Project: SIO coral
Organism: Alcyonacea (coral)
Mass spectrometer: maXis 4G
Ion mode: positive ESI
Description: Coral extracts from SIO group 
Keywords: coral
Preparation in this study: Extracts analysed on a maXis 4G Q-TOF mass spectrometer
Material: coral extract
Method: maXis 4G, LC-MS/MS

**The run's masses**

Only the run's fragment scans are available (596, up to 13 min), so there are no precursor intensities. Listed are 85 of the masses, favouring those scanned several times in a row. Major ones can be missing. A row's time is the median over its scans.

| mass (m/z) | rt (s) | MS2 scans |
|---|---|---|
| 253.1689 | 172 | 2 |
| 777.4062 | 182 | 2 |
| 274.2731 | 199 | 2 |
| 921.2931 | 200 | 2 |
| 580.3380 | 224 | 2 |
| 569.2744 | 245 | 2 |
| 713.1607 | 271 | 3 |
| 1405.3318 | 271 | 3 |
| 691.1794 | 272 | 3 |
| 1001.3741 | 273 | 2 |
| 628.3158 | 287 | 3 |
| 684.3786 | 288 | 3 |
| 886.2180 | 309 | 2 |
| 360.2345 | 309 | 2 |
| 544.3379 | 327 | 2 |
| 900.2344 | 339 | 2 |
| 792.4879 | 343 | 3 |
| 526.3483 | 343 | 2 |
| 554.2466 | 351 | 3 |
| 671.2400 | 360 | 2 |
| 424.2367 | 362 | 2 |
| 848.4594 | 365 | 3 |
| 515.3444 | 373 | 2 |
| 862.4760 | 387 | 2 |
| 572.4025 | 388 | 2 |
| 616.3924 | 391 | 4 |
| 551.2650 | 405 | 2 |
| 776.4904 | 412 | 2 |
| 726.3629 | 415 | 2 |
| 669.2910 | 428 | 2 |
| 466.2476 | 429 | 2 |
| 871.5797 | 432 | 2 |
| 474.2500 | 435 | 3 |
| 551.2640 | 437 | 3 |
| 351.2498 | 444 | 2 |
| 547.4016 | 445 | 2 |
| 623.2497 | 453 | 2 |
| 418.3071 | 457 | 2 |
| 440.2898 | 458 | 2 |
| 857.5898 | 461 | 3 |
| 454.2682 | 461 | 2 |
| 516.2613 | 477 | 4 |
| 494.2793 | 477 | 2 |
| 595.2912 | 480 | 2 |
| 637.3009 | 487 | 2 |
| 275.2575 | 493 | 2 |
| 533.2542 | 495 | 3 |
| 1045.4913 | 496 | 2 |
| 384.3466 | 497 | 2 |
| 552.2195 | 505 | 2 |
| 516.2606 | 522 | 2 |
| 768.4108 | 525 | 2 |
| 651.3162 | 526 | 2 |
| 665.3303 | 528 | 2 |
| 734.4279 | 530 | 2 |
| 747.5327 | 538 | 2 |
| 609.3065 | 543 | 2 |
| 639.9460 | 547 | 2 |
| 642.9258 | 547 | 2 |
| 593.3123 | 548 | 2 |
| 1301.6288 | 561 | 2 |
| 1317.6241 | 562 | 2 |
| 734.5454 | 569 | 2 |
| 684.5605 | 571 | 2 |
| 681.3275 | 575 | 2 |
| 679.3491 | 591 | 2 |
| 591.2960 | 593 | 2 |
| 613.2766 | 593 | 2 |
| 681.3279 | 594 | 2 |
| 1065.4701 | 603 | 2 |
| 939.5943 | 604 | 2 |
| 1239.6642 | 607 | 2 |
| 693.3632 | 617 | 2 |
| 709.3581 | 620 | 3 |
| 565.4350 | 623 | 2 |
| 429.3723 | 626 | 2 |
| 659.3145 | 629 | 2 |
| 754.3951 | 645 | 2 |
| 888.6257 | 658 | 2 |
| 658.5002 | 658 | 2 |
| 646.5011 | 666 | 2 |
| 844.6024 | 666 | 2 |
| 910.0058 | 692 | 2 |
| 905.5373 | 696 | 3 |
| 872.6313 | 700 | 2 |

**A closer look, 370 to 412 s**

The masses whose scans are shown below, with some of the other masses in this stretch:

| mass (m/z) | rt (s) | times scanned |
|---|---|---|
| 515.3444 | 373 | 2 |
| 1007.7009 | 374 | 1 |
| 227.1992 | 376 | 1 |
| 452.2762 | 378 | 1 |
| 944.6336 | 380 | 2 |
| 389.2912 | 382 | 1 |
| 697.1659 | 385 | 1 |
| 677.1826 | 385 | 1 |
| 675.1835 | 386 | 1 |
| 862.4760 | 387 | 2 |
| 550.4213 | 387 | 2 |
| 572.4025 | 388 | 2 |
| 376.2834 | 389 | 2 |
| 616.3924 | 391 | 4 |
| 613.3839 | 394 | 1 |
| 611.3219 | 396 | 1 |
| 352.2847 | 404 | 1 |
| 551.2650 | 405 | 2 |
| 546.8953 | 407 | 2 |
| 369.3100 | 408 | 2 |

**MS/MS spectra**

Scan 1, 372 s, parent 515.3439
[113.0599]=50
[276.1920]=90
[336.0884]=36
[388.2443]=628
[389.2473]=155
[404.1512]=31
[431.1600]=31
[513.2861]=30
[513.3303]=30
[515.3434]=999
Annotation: Likely formula C28H48N2O5 ([M+Na]+, ion C28H48N2NaO5+). Estimated probability 0.72. Likely class: Carboxylic acids and derivatives.
Structure candidates for C28H48N2O5 [M+Na]+, most likely first: Kanamienamide, CCC(=CC(=O)N(C)C=CCCCC1CCC(C)CC(C)C(=O)N(C)C(CC(C)C)C(=O)O1)OC, p=0.48; other, p=0.52
Assigned peaks: 113.0599 = C6H9O2+; 276.1920 = C15H27NNaO2+; 388.2443 = C21H35NNaO4+; 515.3434 = C28H48N2NaO5+ precursor

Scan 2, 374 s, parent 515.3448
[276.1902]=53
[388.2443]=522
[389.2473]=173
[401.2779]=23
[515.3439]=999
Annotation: Likely formula C28H48N2O5 ([M+Na]+, ion C28H48N2NaO5+). Estimated probability 0.74.
Structure candidates for C28H48N2O5 [M+Na]+, most likely first: Kanamienamide, CCC(=CC(=O)N(C)C=CCCCC1CCC(C)CC(C)C(=O)N(C)C(CC(C)C)C(=O)O1)OC, p=0.48; other, p=0.52
Assigned peaks: 388.2443 = C21H35NNaO4+; 515.3439 = C28H48N2NaO5+ precursor

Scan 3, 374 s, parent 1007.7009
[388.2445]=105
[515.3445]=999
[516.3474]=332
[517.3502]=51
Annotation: Elutes with scan 1, and together they fit one molecule, C28H48N2O5, as [M+Na]+ there and [2M+Na]+ here. That would make the ion C56H96N4NaO10+.

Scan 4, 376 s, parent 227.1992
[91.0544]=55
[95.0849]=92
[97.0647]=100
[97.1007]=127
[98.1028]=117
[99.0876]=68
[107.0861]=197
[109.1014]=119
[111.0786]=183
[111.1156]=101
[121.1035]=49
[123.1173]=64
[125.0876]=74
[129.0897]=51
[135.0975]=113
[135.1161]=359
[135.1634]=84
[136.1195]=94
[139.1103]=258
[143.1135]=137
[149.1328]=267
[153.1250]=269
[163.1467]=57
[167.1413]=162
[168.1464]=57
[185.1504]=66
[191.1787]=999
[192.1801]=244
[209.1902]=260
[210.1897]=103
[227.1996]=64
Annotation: Losses from the precursor: 2 H2O to 191.1787. Formula candidates: C14H27O2+, score 0.67. Under C14H27O2+: assigned ions: 209.1902 C14H25O+, 191.1787 C14H23+, 163.1467 C12H19+, 149.1328 C11H17+, 139.1103 C9H15O+, 129.0897 C7H13O2+, 123.1173 C9H15+, 111.1156 C8H15+, 109.1014 C8H13+, 107.0861 C8H11+, 97.1007 C7H13+, 97.0647 C6H9O+, 95.0849 C7H11+, 91.0544 C7H7+.

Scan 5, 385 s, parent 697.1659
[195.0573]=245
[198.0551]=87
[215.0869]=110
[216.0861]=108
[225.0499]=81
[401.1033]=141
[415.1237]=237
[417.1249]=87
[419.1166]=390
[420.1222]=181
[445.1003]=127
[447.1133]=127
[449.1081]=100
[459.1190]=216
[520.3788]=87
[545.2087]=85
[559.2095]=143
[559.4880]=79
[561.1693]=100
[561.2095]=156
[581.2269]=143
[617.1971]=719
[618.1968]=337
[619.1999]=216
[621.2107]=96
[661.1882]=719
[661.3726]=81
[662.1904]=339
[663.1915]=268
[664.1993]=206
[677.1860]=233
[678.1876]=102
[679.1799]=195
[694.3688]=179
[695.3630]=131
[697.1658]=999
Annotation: Tentative composition C29H40Cl2N4NaO6S2+. Another ion of the same compound would help confirm this. Estimated probability 0.74.
Assigned peaks: 661.1882 = C29H39ClN4NaO6S2+ loss of HCl; 697.1658 = C29H40Cl2N4NaO6S2+ precursor

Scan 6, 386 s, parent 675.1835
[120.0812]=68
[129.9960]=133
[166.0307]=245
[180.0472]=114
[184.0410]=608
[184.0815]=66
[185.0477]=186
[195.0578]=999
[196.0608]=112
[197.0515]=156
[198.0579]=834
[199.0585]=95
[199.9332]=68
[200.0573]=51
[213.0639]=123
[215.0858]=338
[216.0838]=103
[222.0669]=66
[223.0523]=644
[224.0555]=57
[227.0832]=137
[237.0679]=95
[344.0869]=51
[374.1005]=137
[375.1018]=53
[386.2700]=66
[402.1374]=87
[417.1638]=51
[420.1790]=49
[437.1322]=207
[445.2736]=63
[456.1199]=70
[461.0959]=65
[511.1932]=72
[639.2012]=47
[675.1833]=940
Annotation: Likely formula C29H40Cl2N4O6S2 ([M+H]+, ion C29H41Cl2N4O6S2+). Estimated probability 0.75.
Structure candidates for C29H40Cl2N4O6S2 [M+H]+, most likely first: 27-deoxylyngbyabellin a, CCC(C)C1NC(=O)CNC(=O)c2csc(n2)C(C(C)C)OC(=O)C(C)(C)C(CCCC(C)(Cl)Cl)OC(=O)c2csc1n2, p=0.38; other, p=0.62
Assigned peaks: 120.0812 = C8H10N+; 129.9960 = C4H4NO2S+; 180.0472 = C9H10NOS+; 184.0815 = C5H14NO6+; 195.0578 = C9H11N2OS+; 198.0579 = C9H12NO2S+; 199.9332 = C4H4Cl2NO2S+; 215.0858 = C17H11+; 216.0838 = C13H14NS+; 222.0669 = C12H13ClNO+; 675.1833 = C29H41Cl2N4O6S2+ precursor

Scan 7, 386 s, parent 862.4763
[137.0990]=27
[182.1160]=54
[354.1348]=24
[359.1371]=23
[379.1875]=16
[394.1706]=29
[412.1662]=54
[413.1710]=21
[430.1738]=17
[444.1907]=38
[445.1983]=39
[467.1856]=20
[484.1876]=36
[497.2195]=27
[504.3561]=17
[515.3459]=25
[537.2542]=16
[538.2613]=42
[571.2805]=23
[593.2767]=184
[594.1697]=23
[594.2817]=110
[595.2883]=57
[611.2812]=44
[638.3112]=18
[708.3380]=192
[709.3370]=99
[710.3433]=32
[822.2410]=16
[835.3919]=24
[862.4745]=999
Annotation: Likely formula C45H69N5O8S ([M+Na]+, ion C45H69N5NaO8S+). Another ion of the same compound would help confirm this. Estimated probability 0.74.

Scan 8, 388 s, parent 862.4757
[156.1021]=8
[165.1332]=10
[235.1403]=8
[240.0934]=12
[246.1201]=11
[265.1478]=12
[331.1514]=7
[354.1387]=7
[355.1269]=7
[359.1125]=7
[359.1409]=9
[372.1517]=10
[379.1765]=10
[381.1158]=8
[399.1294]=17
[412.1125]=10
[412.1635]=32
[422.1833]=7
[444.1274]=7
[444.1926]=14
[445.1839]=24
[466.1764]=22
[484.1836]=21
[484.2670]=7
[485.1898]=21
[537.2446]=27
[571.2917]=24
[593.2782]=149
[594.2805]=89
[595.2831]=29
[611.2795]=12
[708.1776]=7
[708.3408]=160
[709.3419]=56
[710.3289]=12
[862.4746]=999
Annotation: [M+Na]+ of C45H69N5O8S; a weak lead is Apratoxin A, CCC(C)C1C(=O)N2CCCC2C(=O)OC(C(C)(C)C)CC(C)CC(O)C(C)C2=NC(C=C(C)C(=O)NC(Cc3ccc(OC)cc3)C(=O)N(C)C(C)C(=O)N1C)CS2 or something close to it. Another ion of the same compound would help confirm this. Estimated probability 0.53.
Assigned peaks: 156.1021 = C8H14NO2+; 165.1332 = C5H17N4O2+; 265.1478 = C13H21N4S+; 862.4746 = C45H69N5NaO8S+ precursor

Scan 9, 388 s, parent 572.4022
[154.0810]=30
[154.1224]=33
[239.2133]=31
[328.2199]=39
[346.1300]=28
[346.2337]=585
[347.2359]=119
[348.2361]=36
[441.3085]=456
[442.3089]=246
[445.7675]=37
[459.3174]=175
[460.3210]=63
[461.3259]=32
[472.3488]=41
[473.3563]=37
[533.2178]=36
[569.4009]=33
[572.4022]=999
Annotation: Tentative composition C31H55N3NaO5+. Estimated probability 0.61.
Assigned peaks: 154.0810 = C3H12N3O4+; 154.1224 = C9H16NO+; 328.2199 = C14H31N3NaO4+; 441.3085 = C25H42N2NaO3+; 459.3174 = C25H44N2NaO4+; 472.3488 = C26H47N3NaO3+; 572.4022 = C31H55N3NaO5+ precursor

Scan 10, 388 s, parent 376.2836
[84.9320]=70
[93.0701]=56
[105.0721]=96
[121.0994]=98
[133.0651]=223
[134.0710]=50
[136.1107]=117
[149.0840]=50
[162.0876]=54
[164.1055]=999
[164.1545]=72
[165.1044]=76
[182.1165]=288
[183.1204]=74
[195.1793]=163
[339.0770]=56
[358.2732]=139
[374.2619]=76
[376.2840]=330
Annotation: Losses from the precursor: H2O to 358.2732. Small ions: 93.0701 C7H9+.

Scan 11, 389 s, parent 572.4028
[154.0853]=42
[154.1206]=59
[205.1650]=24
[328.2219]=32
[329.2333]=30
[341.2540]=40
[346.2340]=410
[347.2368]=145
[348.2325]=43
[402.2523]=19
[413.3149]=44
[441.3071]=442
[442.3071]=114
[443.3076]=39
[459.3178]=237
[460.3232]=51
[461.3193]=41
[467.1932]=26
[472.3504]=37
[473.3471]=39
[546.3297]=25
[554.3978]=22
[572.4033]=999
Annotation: Tentative composition C31H55N3NaO5+. Estimated probability 0.61.
Assigned peaks: 154.0853 = C8H12NO2+; 154.1206 = C7H17NNaO+; 341.2540 = C20H34N2NaO+; 441.3071 = C25H42N2NaO3+; 572.4033 = C31H55N3NaO5+ precursor

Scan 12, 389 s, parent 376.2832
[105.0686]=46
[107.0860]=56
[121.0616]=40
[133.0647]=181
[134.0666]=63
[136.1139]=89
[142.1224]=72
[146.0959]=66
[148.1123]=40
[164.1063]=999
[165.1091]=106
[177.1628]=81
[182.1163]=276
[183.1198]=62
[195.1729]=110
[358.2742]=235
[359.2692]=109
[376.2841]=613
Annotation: Composition C23H38NO3+; not identified further. Estimated probability 0.99.
Assigned peaks: 105.0686 = C8H9+; 107.0860 = C8H11+; 133.0647 = C9H9O+; 142.1224 = C8H16NO+; 146.0959 = C10H12N+; 148.1123 = C10H14N+; 164.1063 = C10H14NO+; 177.1628 = C13H21+; 182.1163 = C10H16NO2+; 195.1729 = C13H23O+; 358.2742 = C23H36NO2+ loss of H2O; 376.2841 = C23H38NO3+ precursor

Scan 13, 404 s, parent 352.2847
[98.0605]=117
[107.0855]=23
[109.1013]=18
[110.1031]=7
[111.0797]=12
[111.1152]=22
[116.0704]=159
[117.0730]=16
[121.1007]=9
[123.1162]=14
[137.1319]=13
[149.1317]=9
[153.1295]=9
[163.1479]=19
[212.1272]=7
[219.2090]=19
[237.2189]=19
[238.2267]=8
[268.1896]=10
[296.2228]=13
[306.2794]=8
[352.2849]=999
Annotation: Composition C21H38NO3+; not identified further. Estimated probability 1.00.
Assigned peaks: 98.0605 = C5H8NO+; 107.0855 = C8H11+; 109.1013 = C8H13+; 111.0797 = C7H11O+; 116.0704 = C5H10NO2+; 121.1007 = C9H13+; 123.1162 = C9H15+; 137.1319 = C10H17+; 149.1317 = C11H17+; 163.1479 = C12H19+; 212.1272 = C11H18NO3+; 219.2090 = C16H27+; 268.1896 = C15H26NO3+ loss of C6H12; 306.2794 = C20H36NO+ loss of CH2O2; 352.2849 = C21H38NO3+ precursor

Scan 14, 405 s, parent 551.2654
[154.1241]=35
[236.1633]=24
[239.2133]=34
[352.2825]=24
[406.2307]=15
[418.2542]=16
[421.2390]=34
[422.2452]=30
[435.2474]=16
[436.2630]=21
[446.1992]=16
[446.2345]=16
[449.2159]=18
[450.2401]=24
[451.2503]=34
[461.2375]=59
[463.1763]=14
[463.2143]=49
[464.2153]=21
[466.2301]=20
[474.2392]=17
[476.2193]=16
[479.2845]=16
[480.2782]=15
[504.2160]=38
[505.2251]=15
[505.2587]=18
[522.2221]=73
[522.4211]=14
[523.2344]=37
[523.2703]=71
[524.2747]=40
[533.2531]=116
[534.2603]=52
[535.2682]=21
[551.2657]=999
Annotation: Losses from the precursor: H2O to 533.2531, CO to 523.2703, C2H4 to 523.2344, CH2O2 to 505.2587.

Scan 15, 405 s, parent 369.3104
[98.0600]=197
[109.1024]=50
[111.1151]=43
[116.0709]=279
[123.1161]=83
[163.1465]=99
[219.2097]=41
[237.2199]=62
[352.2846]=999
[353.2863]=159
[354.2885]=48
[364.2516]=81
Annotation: Likely formula C21H40N2O3 ([M+H]+, ion C21H41N2O3+). Estimated probability 0.84.
Assigned peaks: 98.0600 = C5H8NO+; 116.0709 = C5H10NO2+; 123.1161 = C9H15+; 219.2097 = C16H27+; 237.2199 = C16H29O+; 352.2846 = C21H38NO3+ loss of NH3

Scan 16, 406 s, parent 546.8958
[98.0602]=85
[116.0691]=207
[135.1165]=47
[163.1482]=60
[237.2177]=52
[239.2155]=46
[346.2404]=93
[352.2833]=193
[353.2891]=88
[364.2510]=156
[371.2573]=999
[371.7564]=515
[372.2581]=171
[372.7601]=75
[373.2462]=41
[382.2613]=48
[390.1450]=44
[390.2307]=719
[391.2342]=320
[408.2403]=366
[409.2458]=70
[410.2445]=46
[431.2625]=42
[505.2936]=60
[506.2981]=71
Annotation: Small ions: 163.1482 C12H19+, 98.0602 C5H8NO+.

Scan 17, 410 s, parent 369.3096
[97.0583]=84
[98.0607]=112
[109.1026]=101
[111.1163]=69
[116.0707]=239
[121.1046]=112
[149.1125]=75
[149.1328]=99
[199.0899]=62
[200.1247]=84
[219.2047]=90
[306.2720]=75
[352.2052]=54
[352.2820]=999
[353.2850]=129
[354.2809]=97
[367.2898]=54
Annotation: Likely formula C21H40N2O3 ([M+H]+, ion C21H41N2O3+). Estimated probability 0.72.
Assigned peaks: 98.0607 = C5H8NO+; 111.1163 = C8H15+; 116.0707 = C5H10NO2+; 149.1328 = C11H17+; 352.2820 = C21H38NO3+ loss of NH3

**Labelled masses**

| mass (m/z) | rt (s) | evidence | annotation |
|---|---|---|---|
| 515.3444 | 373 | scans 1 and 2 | probably C28H48N2O5 [M+Na]+ |
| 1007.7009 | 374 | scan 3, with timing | probably [2M+Na]+ of the molecule that gives 515.3444 (C28H48N2O5) |
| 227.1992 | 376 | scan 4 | unlabelled |
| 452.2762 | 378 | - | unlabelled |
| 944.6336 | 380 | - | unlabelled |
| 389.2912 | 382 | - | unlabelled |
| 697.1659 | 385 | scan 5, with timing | probably [M+Na]+ of the molecule that gives 675.1835 (C29H40Cl2N4O6S2) |
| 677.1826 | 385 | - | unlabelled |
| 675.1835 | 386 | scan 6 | probably C29H40Cl2N4O6S2 [M+H]+ |
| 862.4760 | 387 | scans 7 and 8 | tentatively Apratoxin A or an isomer, C45H69N5O8S [M+Na]+ |
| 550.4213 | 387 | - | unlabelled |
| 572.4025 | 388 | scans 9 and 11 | tentatively C31H55N3NaO5+ |
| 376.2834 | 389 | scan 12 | C23H38NO3+ |
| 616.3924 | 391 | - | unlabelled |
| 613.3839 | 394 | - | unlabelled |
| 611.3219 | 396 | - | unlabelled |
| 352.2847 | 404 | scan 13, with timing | probably [M+H-NH3]+ of the molecule that gives 369.3100 (C21H40N2O3) |
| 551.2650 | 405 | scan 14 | unlabelled |
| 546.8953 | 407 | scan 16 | unlabelled |
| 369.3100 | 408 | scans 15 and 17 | probably C21H40N2O3 [M+H]+ |

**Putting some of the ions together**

- At 373 s, 2 masses probably come from one molecule, C28H48N2O5: 515.3444 [M+Na]+ and 1007.7009 [2M+Na]+.
- At 386 s, 2 masses probably come from one molecule, C29H40Cl2N4O6S2: 675.1835 [M+H]+ and 697.1659 [M+Na]+.
- At 408 s, 2 masses probably come from one molecule, C21H40N2O3: 369.3100 [M+H]+ and 352.2847 [M+H-NH3]+.